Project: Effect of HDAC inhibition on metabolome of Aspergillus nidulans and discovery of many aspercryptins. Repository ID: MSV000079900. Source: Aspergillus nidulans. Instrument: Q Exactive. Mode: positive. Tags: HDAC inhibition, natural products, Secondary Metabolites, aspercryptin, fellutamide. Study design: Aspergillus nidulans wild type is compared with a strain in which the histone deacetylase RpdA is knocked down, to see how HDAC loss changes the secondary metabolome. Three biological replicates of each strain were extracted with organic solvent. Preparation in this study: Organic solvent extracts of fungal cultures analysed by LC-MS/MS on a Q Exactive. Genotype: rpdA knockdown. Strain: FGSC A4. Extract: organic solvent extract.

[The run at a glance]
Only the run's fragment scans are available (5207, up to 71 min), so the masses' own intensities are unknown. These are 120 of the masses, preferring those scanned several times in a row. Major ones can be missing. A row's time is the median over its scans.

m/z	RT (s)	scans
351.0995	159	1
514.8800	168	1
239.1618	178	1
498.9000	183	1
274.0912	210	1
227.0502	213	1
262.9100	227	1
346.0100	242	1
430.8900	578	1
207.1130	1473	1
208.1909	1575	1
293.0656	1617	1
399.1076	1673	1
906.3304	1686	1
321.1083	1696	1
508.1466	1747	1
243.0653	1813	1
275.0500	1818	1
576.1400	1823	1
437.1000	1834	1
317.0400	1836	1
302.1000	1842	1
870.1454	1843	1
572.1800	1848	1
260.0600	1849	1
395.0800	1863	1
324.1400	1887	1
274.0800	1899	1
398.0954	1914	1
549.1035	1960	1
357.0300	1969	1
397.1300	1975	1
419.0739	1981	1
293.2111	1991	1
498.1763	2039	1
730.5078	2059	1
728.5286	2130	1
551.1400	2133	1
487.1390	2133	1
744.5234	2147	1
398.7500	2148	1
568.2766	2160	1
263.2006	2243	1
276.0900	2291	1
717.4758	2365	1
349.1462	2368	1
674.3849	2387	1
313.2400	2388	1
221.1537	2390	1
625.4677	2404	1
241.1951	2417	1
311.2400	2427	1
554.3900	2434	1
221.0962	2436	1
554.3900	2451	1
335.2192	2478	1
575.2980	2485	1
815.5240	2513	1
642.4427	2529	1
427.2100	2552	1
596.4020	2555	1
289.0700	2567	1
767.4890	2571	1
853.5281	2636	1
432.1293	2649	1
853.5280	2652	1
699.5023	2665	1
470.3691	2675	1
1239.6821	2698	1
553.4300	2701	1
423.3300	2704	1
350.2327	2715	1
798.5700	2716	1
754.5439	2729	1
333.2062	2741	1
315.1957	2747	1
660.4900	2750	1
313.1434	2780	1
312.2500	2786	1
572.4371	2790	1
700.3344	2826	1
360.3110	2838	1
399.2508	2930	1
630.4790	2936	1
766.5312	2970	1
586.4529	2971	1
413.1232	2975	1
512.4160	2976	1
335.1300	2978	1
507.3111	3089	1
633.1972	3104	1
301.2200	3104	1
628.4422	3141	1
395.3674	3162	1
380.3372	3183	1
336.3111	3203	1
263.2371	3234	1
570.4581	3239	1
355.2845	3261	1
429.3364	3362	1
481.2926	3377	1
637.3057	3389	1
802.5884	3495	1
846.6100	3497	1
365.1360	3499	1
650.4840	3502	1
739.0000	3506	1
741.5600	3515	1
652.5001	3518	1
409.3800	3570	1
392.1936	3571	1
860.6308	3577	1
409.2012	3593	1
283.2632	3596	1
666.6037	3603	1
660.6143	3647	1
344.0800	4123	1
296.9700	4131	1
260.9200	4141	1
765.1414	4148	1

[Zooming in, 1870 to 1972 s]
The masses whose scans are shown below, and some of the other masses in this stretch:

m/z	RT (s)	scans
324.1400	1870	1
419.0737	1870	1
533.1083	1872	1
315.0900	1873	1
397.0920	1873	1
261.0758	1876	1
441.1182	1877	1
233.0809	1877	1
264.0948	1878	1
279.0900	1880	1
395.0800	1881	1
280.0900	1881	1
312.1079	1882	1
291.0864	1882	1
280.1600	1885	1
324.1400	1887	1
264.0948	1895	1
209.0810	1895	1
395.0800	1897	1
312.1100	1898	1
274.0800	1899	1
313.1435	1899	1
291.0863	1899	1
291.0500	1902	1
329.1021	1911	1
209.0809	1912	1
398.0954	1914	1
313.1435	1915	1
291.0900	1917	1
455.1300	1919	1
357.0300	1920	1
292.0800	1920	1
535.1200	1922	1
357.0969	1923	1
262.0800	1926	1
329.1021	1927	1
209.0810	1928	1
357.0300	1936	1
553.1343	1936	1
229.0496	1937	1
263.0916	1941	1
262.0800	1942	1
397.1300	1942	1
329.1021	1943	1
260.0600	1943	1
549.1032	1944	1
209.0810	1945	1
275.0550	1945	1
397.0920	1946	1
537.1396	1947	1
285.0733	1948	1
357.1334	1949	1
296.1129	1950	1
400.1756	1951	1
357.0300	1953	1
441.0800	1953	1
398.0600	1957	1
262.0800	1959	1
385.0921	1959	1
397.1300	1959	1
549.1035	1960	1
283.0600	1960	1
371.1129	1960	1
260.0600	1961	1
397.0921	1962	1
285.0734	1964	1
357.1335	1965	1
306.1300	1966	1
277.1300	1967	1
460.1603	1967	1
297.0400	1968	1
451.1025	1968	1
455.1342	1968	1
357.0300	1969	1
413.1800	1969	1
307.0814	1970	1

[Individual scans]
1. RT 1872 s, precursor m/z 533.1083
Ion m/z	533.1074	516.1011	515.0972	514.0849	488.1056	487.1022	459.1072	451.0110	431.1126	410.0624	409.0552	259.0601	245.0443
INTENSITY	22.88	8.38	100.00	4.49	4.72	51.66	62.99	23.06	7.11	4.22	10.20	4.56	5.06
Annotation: C28H21O11+; most likely C28H20O11 as [M+H]+. No structure assigned.
Peak assignments: 245.0443: C13H9O5+; 259.0601: C14H11O5+; 409.0552: C21H13O9+; 431.1126: C25H19O7+; 459.1072: C26H19O8+; 487.1022: C27H19O9+; 515.0972: C28H19O10+; 533.1074: C28H21O11+ precursor

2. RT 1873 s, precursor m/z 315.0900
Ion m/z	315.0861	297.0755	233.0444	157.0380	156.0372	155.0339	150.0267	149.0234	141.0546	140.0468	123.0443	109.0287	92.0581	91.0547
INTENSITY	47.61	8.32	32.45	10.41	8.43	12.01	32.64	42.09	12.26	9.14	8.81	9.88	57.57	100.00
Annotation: Fragments with one fitting formula: 109.0287 C6H5O2+, 91.0547 C7H7+. Possible markers: 91.0547 (benzyl or tropylium).

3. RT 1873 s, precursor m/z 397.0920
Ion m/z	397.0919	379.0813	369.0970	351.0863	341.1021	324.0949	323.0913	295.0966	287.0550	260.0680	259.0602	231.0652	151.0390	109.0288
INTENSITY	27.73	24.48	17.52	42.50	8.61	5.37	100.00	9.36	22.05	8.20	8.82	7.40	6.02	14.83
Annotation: C21H17O8+; most likely C21H16O8 as [M+H]+. No structure assigned.
Possible structures for C21H16O8 [M+H]+ (probability): CC1=CC(=O)C2(O)C(=O)C3=C(O)C(=O)C4=C(Oc5cc(C)cc(O)c5O4)C3(C)C12: 26%; CC1=CC(=O)C2(O)C(=O)C3=C(O)C(=O)C4=C(Oc5c(O)cc(C)cc5O4)C3(C)C12: 17%; something else: 57%
Peak assignments: 109.0288: C6H5O2+; 151.0390: C8H7O3+; 231.0652: C13H11O4+; 259.0602: C14H11O5+; 287.0550: C15H11O6+; 295.0966: C18H15O4+; 323.0913: C19H15O5+; 341.1021: C19H17O6+; 351.0863: C20H15O6+; 369.0970: C20H17O7+; 379.0813: C21H15O7+; 397.0919: C21H17O8+ precursor

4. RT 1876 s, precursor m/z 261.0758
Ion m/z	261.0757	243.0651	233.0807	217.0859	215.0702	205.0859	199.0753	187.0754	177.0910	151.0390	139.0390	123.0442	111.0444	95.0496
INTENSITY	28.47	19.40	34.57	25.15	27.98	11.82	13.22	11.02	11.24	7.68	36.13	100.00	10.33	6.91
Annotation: Composition C14H13O5+; not identified further.
Peak assignments: 95.0496: C6H7O+; 111.0444: C6H7O2+; 123.0442: C7H7O2+; 139.0390: C7H7O3+; 151.0390: C8H7O3+; 177.0910: C11H13O2+; 187.0754: C12H11O2+; 199.0753: C13H11O2+; 205.0859: C12H13O3+; 215.0702: C13H11O3+; 217.0859: C13H13O3+; 233.0807: C13H13O4+; 243.0651: C14H11O4+; 261.0757: C14H13O5+ precursor

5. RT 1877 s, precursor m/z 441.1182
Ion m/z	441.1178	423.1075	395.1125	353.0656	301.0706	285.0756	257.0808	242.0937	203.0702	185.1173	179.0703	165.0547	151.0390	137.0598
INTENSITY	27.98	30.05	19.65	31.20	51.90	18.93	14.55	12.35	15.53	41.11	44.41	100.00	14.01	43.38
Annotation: C23H21O9+; most likely C23H20O9 as [M+H]+. No structure assigned.
Peak assignments: 137.0598: C8H9O2+; 151.0390: C8H7O3+; 165.0547: C9H9O3+; 179.0703: C10H11O3+; 203.0702: C12H11O3+; 242.0937: C15H14O3+•; 257.0808: C15H13O4+; 285.0756: C16H13O5+; 301.0706: C16H13O6+; 353.0656: C19H13O7+; 395.1125: C22H19O7+; 423.1075: C23H19O8+; 441.1178: C23H21O9+ precursor

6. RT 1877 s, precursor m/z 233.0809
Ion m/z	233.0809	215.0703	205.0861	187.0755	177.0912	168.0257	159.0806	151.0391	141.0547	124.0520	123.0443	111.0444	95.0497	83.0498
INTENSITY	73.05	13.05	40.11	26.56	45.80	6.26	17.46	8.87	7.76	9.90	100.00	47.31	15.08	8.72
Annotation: Composition C13H13O4+; not identified further.
Peak assignments: 83.0498: C5H7O+; 95.0497: C6H7O+; 111.0444: C6H7O2+; 123.0443: C7H7O2+; 141.0547: C7H9O3+; 151.0391: C8H7O3+; 159.0806: C11H11O+; 177.0912: C11H13O2+; 187.0755: C12H11O2+; 205.0861: C12H13O3+; 215.0703: C13H11O3+; 233.0809: C13H13O4+ precursor

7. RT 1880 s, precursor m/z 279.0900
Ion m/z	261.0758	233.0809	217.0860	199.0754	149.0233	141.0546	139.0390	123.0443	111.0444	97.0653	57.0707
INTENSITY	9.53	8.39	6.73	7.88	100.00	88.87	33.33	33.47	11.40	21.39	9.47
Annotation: Fragments with one fitting formula: 111.0444 C6H7O2+, 97.0653 C6H9O+, 57.0707 C4H9+.

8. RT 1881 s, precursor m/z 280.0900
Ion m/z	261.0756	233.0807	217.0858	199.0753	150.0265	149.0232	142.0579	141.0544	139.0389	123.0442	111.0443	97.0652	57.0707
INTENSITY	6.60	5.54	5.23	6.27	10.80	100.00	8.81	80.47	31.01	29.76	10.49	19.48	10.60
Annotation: C14H15O6+; most likely C14H14O6 as [M+H]+. No structure assigned. The selected precursor is its M+1 isotope peak.

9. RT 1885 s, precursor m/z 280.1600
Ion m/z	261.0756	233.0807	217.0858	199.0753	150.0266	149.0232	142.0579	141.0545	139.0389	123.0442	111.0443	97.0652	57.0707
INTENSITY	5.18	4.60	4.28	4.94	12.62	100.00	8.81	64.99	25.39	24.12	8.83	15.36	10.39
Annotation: Fragments with one fitting formula: 57.0707 C4H9+.

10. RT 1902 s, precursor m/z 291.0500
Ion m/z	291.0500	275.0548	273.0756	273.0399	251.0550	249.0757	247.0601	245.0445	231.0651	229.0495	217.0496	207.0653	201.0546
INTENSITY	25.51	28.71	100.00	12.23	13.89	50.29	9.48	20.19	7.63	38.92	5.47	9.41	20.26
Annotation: C14H11O7+; most likely C14H10O7 as [M+H]+. No structure assigned.

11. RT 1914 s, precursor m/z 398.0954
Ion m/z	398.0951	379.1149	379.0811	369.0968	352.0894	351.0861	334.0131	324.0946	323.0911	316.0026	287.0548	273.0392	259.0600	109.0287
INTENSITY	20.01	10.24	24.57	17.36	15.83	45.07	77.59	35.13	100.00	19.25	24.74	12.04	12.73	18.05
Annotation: C21H17O8+; most likely C21H16O8 as [M+H]+. No structure assigned. The selected precursor is its M+1 isotope peak.

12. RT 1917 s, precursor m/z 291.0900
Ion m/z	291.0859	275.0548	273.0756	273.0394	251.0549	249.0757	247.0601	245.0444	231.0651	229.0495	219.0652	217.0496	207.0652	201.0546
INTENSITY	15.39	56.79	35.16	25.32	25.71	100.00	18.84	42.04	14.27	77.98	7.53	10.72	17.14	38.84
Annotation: Reads as metal adduct ion.

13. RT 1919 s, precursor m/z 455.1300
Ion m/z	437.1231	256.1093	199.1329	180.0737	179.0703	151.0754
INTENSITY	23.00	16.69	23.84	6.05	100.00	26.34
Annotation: Candidate ion formulas, none certain: C19H23N2O11+ 0.83. The first would be C19H22N2O11 as [M+H]+. Assuming C19H23N2O11+: fragments: 199.1329 C11H19O3+, 179.0703 C10H11O3+, 151.0754 C9H11O2+.

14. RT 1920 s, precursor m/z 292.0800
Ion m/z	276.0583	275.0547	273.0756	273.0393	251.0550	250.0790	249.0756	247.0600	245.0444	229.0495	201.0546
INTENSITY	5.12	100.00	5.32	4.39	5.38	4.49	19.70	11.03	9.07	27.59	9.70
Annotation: Candidate ion formulas, none certain: C12H16F2NO3S+ 0.42; C15H15FNO2S+ 0.08. Mass differences fit NH3 to 275.0547, HNCO to 249.0756, CH3NO to 247.0600.

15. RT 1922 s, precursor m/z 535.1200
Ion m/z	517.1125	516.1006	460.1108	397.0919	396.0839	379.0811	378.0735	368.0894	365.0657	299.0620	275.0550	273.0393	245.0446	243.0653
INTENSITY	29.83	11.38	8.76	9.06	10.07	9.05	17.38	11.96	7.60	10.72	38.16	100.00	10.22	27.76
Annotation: Candidate ion formulas, none certain: C23H23N2O13+ 0.81. The first would be C23H22N2O13 as [M+H]+. Assuming C23H23N2O13+: peaks explained: 517.1125 C23H21N2O12+, 397.0919 C21H17O8+, 379.0811 C21H15O7+, 365.0657 C20H13O7+, 299.0620 C9H15O11+, 275.0550 C14H11O6+, 273.0393 C14H9O6+, 245.0446 C13H9O5+, 243.0653 C14H11O4+. Mass differences fit H2O to 517.1125.

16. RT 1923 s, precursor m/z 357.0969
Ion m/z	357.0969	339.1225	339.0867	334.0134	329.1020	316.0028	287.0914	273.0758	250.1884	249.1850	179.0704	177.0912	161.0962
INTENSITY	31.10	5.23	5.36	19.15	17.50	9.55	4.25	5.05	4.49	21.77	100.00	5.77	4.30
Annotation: C19H17O7+; most likely C19H16O7 as [M+H]+. No structure assigned.
Peak assignments: 161.0962: C11H13O+; 177.0912: C11H13O2+; 179.0704: C10H11O3+; 273.0758: C15H13O5+; 287.0914: C16H15O5+; 329.1020: C18H17O6+; 339.0867: C19H15O6+; 357.0969: C19H17O7+ precursor

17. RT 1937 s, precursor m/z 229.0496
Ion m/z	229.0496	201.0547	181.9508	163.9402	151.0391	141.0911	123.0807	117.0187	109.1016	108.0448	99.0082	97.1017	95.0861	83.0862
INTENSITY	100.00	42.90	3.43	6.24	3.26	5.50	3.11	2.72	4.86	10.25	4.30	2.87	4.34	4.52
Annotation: Ion formula probably C13H9O4+.
Peak assignments: 99.0082: C4H3O3+; 201.0547: C12H9O3+; 229.0496: C13H9O4+ precursor

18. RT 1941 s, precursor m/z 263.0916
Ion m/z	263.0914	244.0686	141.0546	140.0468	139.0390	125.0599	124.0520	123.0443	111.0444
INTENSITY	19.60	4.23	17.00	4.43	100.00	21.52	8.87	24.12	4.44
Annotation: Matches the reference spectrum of violaceol-II. Formula C14H14O5, ion [M+H]+, structure Cc1cc(O)c(Oc2cc(C)cc(O)c2O)c(O)c1. The spectrum does not separate it from violaceol i (Cc1cc(O)c(O)c(Oc2cc(C)cc(O)c2O)c1). (Benzene and substituted derivatives).
Peak assignments: 111.0444: C6H7O2+; 123.0443: C7H7O2+; 125.0599: C7H9O2+; 139.0390: C7H7O3+; 141.0546: C7H9O3+; 263.0914: C14H15O5+ precursor

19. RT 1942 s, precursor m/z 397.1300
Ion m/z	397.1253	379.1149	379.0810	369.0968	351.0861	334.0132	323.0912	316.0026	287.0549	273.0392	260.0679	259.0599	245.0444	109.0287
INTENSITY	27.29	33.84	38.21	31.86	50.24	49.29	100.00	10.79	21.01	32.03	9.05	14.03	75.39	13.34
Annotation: Candidate ion formulas, none certain: C22H21O7+ 0.24. Fragments with one fitting formula: 109.0287 C6H5O2+.

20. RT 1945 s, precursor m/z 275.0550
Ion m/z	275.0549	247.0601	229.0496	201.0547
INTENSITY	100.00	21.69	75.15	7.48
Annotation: Composition C14H11O6+; not identified further.
Peak assignments: 201.0547: C12H9O3+; 229.0496: C13H9O4+; 247.0601: C13H11O5+; 275.0549: C14H11O6+ precursor

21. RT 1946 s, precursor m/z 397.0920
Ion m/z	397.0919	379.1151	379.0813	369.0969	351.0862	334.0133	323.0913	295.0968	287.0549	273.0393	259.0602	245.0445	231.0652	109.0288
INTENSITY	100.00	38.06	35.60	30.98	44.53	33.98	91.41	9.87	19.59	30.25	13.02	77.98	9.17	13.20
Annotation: Composition C21H17O8+; not identified further.
Peak assignments: 109.0288: C6H5O2+; 231.0652: C13H11O4+; 245.0445: C13H9O5+; 259.0602: C14H11O5+; 273.0393: C14H9O6+; 287.0549: C15H11O6+; 295.0968: C18H15O4+; 323.0913: C19H15O5+; 351.0862: C20H15O6+; 369.0969: C20H17O7+; 379.0813: C21H15O7+; 397.0919: C21H17O8+ precursor

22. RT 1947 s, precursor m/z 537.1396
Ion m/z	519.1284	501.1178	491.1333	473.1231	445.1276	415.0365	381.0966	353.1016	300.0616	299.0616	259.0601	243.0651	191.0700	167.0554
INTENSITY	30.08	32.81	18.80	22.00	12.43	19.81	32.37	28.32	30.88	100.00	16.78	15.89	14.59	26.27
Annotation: C28H25O11+; most likely C28H24O11 as [M+H]+. No structure assigned.
Peak assignments: 167.0554: C5H11O6+; 191.0700: C11H11O3+; 243.0651: C14H11O4+; 259.0601: C14H11O5+; 299.0616: C9H15O11+; 353.1016: C20H17O6+; 381.0966: C21H17O7+; 445.1276: C26H21O7+; 473.1231: C27H21O8+; 491.1333: C27H23O9+; 501.1178: C28H21O9+; 519.1284: C28H23O10+

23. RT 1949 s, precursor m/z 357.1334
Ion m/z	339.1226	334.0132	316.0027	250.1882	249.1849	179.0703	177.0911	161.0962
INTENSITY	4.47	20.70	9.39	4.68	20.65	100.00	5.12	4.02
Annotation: Composition C20H21O6+; not identified further.
Peak assignments: 161.0962: C11H13O+; 177.0911: C11H13O2+; 179.0703: C10H11O3+; 339.1226: C20H19O5+

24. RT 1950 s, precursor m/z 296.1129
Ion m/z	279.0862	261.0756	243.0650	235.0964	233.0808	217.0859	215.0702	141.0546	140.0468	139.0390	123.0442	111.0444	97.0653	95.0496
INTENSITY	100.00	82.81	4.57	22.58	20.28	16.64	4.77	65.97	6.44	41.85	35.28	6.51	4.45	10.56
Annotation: C14H18NO6+; most likely C14H14O6 as [M+NH4]+. No structure assigned.
Peak assignments: 95.0496: C6H7O+; 97.0653: C6H9O+; 111.0444: C6H7O2+; 123.0442: C7H7O2+; 139.0390: C7H7O3+; 141.0546: C7H9O3+; 215.0702: C13H11O3+; 217.0859: C13H13O3+; 233.0808: C13H13O4+; 235.0964: C13H15O4+; 243.0650: C14H11O4+; 261.0756: C14H13O5+; 279.0862: C14H15O6+

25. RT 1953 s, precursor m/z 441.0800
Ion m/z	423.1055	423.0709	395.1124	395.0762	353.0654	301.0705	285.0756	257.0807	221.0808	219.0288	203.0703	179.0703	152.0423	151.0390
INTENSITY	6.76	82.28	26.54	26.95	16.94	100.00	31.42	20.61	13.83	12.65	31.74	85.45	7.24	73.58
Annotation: C22H17O10+; most likely C22H16O10 as [M+H]+. No structure assigned.
Peak assignments: 151.0390: C8H7O3+; 179.0703: C10H11O3+; 203.0703: C12H11O3+; 219.0288: C11H7O5+; 257.0807: C15H13O4+; 285.0756: C16H13O5+; 301.0705: C16H13O6+; 353.0654: C19H13O7+; 395.0762: C21H15O8+; 423.0709: C22H15O9+

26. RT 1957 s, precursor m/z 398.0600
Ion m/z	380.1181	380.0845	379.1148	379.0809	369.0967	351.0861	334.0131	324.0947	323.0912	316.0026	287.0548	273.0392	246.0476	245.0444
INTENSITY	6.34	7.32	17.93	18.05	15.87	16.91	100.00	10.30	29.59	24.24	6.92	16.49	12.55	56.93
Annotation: Candidate ion formulas, none certain: C16H14F2N3O5S+ 0.15.

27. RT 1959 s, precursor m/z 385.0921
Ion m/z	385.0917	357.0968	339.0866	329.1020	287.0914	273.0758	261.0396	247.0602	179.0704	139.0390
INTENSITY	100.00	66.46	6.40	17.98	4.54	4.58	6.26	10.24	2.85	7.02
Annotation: Composition C20H17O8+; not identified further.
Peak assignments: 139.0390: C7H7O3+; 179.0704: C10H11O3+; 247.0602: C13H11O5+; 261.0396: C13H9O6+; 273.0758: C15H13O5+; 287.0914: C16H15O5+; 329.1020: C18H17O6+; 339.0866: C19H15O6+; 357.0968: C19H17O7+; 385.0917: C20H17O8+ precursor

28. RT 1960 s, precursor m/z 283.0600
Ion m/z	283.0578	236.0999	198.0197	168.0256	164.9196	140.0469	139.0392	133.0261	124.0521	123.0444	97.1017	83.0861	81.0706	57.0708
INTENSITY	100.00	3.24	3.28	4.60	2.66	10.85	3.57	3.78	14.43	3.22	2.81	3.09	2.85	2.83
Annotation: Fragments with one fitting formula: 123.0444 C7H7O2+, 97.1017 C7H13+, 83.0861 C6H11+, 81.0706 C6H9+, 57.0708 C4H9+.

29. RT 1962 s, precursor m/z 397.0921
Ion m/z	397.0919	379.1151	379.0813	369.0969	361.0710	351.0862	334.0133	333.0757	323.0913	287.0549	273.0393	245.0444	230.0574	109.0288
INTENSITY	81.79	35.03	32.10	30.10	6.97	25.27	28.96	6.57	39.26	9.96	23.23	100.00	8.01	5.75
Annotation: C21H17O8+; most likely C21H16O8 as [M+H]+. No structure assigned.
Possible structures for C21H16O8 [M+H]+ (probability): CC1=CC(=O)C2(O)C(=O)C3=C(O)C(=O)C4=C(Oc5cc(C)cc(O)c5O4)C3(C)C12: 20%; CC1=CC(=O)C2(O)C(=O)C3=C(O)C(=O)C4=C(Oc5c(O)cc(C)cc5O4)C3(C)C12: 6%; something else: 74%
Peak assignments: 109.0288: C6H5O2+; 245.0444: C13H9O5+; 273.0393: C14H9O6+; 287.0549: C15H11O6+; 323.0913: C19H15O5+; 333.0757: C20H13O5+; 351.0862: C20H15O6+; 361.0710: C21H13O6+; 369.0969: C20H17O7+; 379.0813: C21H15O7+; 397.0919: C21H17O8+ precursor

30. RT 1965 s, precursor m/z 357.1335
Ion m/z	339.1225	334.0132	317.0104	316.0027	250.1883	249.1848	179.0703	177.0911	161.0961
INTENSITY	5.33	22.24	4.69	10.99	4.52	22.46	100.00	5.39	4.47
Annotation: Composition C20H21O6+; not identified further.
Peak assignments: 161.0961: C11H13O+; 177.0911: C11H13O2+; 179.0703: C10H11O3+; 339.1225: C20H19O5+

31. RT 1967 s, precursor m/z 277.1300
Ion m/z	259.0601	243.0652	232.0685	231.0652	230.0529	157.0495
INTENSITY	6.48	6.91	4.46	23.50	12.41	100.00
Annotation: Tentatively Triethyl citrate, CCOC(=O)CC(O)(CC(=O)OCC)C(=O)OCC or a related isomer (C12H20O7, [M+H]+).
Possible structures for C12H20O7 [M+H]+ (probability): Triethyl citrate, CCOC(=O)CC(O)(CC(=O)OCC)C(=O)OCC: 42%; something else: 58%
Peak assignments: 157.0495: C7H9O4+

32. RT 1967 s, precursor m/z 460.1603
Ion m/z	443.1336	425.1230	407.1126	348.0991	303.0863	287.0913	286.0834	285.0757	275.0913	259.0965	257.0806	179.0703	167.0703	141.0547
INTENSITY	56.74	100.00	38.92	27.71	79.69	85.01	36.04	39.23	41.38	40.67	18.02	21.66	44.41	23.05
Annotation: C23H26NO9+; most likely C23H22O9 as [M+NH4]+. No structure assigned.
Peak assignments: 141.0547: C7H9O3+; 167.0703: C9H11O3+; 179.0703: C10H11O3+; 257.0806: C15H13O4+; 259.0965: C15H15O4+; 275.0913: C15H15O5+; 285.0757: C16H13O5+; 286.0834: C16H14O5+•; 287.0913: C16H15O5+; 303.0863: C16H15O6+; 348.0991: C21H16O5+•; 407.1126: C23H19O7+; 425.1230: C23H21O8+; 443.1336: C23H23O9+

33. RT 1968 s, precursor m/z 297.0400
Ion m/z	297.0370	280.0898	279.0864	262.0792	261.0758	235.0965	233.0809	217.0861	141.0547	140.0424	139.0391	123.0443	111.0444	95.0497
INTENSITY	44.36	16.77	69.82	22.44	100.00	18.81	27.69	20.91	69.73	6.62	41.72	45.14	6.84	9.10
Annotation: Fragments with one fitting formula: 111.0444 C6H7O2+, 95.0497 C6H7O+.

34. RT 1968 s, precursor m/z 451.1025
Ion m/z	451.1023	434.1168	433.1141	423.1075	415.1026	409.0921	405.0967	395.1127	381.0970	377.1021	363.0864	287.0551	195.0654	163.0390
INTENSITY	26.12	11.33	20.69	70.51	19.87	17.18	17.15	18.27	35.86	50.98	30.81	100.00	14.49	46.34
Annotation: C24H19O9+; most likely C24H18O9 as [M+H]+. No structure assigned.
Possible structures for C24H18O9 [M+H]+ (probability): COc1cc(C2CC(=O)Oc3c(C(C)=O)c(O)c4c(C)cc(=O)oc4c32)cc2c1OC=CO2 (in silico): 12%; something else: 88%
Peak assignments: 163.0390: C9H7O3+; 195.0654: C10H11O4+; 287.0551: C15H11O6+; 363.0864: C21H15O6+; 377.1021: C22H17O6+; 381.0970: C21H17O7+; 395.1127: C22H19O7+; 405.0967: C23H17O7+; 409.0921: C22H17O8+; 423.1075: C23H19O8+; 451.1023: C24H19O9+ precursor

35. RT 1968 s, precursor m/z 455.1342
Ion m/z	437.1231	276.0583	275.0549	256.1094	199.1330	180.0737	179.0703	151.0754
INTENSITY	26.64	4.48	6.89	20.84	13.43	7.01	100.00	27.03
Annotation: Composition C24H23O9+; not identified further.
Peak assignments: 151.0754: C9H11O2+; 179.0703: C10H11O3+; 256.1094: C16H16O3+•; 275.0549: C14H11O6+; 437.1231: C24H21O8+

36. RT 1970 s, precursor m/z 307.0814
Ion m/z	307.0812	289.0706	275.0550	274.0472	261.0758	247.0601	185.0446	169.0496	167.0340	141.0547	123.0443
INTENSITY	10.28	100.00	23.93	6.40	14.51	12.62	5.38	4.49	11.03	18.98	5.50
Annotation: C15H15O7+; most likely C15H14O7 as [M+H]+. No structure assigned.
Peak assignments: 123.0443: C7H7O2+; 141.0547: C7H9O3+; 167.0340: C8H7O4+; 169.0496: C8H9O4+; 185.0446: C8H9O5+; 247.0601: C13H11O5+; 261.0758: C14H13O5+; 275.0550: C14H11O6+; 289.0706: C15H13O6+; 307.0812: C15H15O7+ precursor

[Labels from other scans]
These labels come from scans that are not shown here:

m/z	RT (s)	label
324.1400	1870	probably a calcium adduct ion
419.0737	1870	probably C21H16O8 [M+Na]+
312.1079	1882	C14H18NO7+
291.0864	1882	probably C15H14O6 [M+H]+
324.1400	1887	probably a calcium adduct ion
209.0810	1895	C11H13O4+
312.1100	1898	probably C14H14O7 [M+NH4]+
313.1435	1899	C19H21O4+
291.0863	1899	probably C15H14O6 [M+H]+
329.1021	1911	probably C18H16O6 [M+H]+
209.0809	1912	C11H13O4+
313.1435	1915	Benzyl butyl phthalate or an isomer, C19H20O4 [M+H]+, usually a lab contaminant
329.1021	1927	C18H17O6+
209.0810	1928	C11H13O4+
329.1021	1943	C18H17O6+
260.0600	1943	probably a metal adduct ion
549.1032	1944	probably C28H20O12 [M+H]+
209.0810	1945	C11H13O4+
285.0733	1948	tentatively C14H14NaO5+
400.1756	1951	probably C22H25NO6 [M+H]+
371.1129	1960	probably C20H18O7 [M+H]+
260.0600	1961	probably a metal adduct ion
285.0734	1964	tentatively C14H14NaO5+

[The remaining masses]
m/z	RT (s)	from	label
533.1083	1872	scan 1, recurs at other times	probably C28H20O11 [M+H]+ (perhaps background, or a peak's tail)
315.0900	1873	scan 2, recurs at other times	not assigned (perhaps background, or a peak's tail)
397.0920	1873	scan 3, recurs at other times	probably C21H16O8 [M+H]+ (perhaps background, or a peak's tail)
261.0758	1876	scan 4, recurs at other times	C14H13O5+ (perhaps background, or a peak's tail)
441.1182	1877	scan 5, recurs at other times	probably C23H20O9 [M+H]+ (perhaps background, or a peak's tail)
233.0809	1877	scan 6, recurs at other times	C13H13O4+ (perhaps background, or a peak's tail)
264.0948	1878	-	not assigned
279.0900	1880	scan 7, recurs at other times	not assigned (perhaps background, or a peak's tail)
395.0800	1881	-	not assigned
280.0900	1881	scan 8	perhaps an isotope peak of C14H15O6+
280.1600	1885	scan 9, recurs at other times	not assigned (perhaps background, or a peak's tail)
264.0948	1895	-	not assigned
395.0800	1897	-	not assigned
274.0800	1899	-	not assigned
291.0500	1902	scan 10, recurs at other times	probably C14H10O7 [M+H]+ (perhaps background, or a peak's tail)
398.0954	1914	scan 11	perhaps an isotope peak of C21H17O8+
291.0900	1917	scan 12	probably a metal adduct ion
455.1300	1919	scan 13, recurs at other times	not assigned (perhaps background, or a peak's tail)
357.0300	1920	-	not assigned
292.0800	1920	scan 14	not assigned
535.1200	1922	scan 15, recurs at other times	not assigned (perhaps background, or a peak's tail)
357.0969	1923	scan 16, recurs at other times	probably C19H16O7 [M+H]+ (perhaps background, or a peak's tail)
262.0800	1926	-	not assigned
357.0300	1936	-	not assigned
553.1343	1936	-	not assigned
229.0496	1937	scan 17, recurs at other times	tentatively C13H9O4+ (perhaps background, or a peak's tail)
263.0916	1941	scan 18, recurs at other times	putatively violaceol-II or an isomer, C14H14O5 [M+H]+ (perhaps background, or a peak's tail)
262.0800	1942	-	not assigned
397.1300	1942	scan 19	not assigned
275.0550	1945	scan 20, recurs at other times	C14H11O6+ (perhaps background, or a peak's tail)
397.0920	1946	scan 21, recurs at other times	C21H17O8+ (perhaps background, or a peak's tail)
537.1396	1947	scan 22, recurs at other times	probably C28H24O11 [M+H]+ (perhaps background, or a peak's tail)
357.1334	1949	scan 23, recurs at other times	C20H21O6+ (perhaps background, or a peak's tail)
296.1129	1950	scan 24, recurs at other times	probably C14H14O6 [M+NH4]+ (perhaps background, or a peak's tail)
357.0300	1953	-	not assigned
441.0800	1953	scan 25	probably C22H16O10 [M+H]+
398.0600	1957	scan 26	not assigned
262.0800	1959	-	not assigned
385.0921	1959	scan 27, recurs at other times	C20H17O8+ (perhaps background, or a peak's tail)
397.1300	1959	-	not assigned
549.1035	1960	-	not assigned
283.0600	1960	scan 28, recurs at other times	not assigned (perhaps background, or a peak's tail)
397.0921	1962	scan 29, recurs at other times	probably C21H16O8 [M+H]+ (perhaps background, or a peak's tail)
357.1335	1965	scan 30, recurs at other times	C20H21O6+ (perhaps background, or a peak's tail)
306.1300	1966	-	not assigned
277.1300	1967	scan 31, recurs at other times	tentatively Triethyl citrate or an isomer, C12H20O7 [M+H]+, usually a lab contaminant (perhaps background, or a peak's tail)
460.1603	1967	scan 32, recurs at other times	probably C23H22O9 [M+NH4]+ (perhaps background, or a peak's tail)
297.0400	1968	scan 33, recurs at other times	not assigned (perhaps background, or a peak's tail)
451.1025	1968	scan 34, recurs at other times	probably C24H18O9 [M+H]+ (perhaps background, or a peak's tail)
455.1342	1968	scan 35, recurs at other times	C24H23O9+ (perhaps background, or a peak's tail)
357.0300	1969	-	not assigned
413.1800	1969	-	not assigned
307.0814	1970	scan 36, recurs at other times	probably C15H14O7 [M+H]+ (perhaps background, or a peak's tail)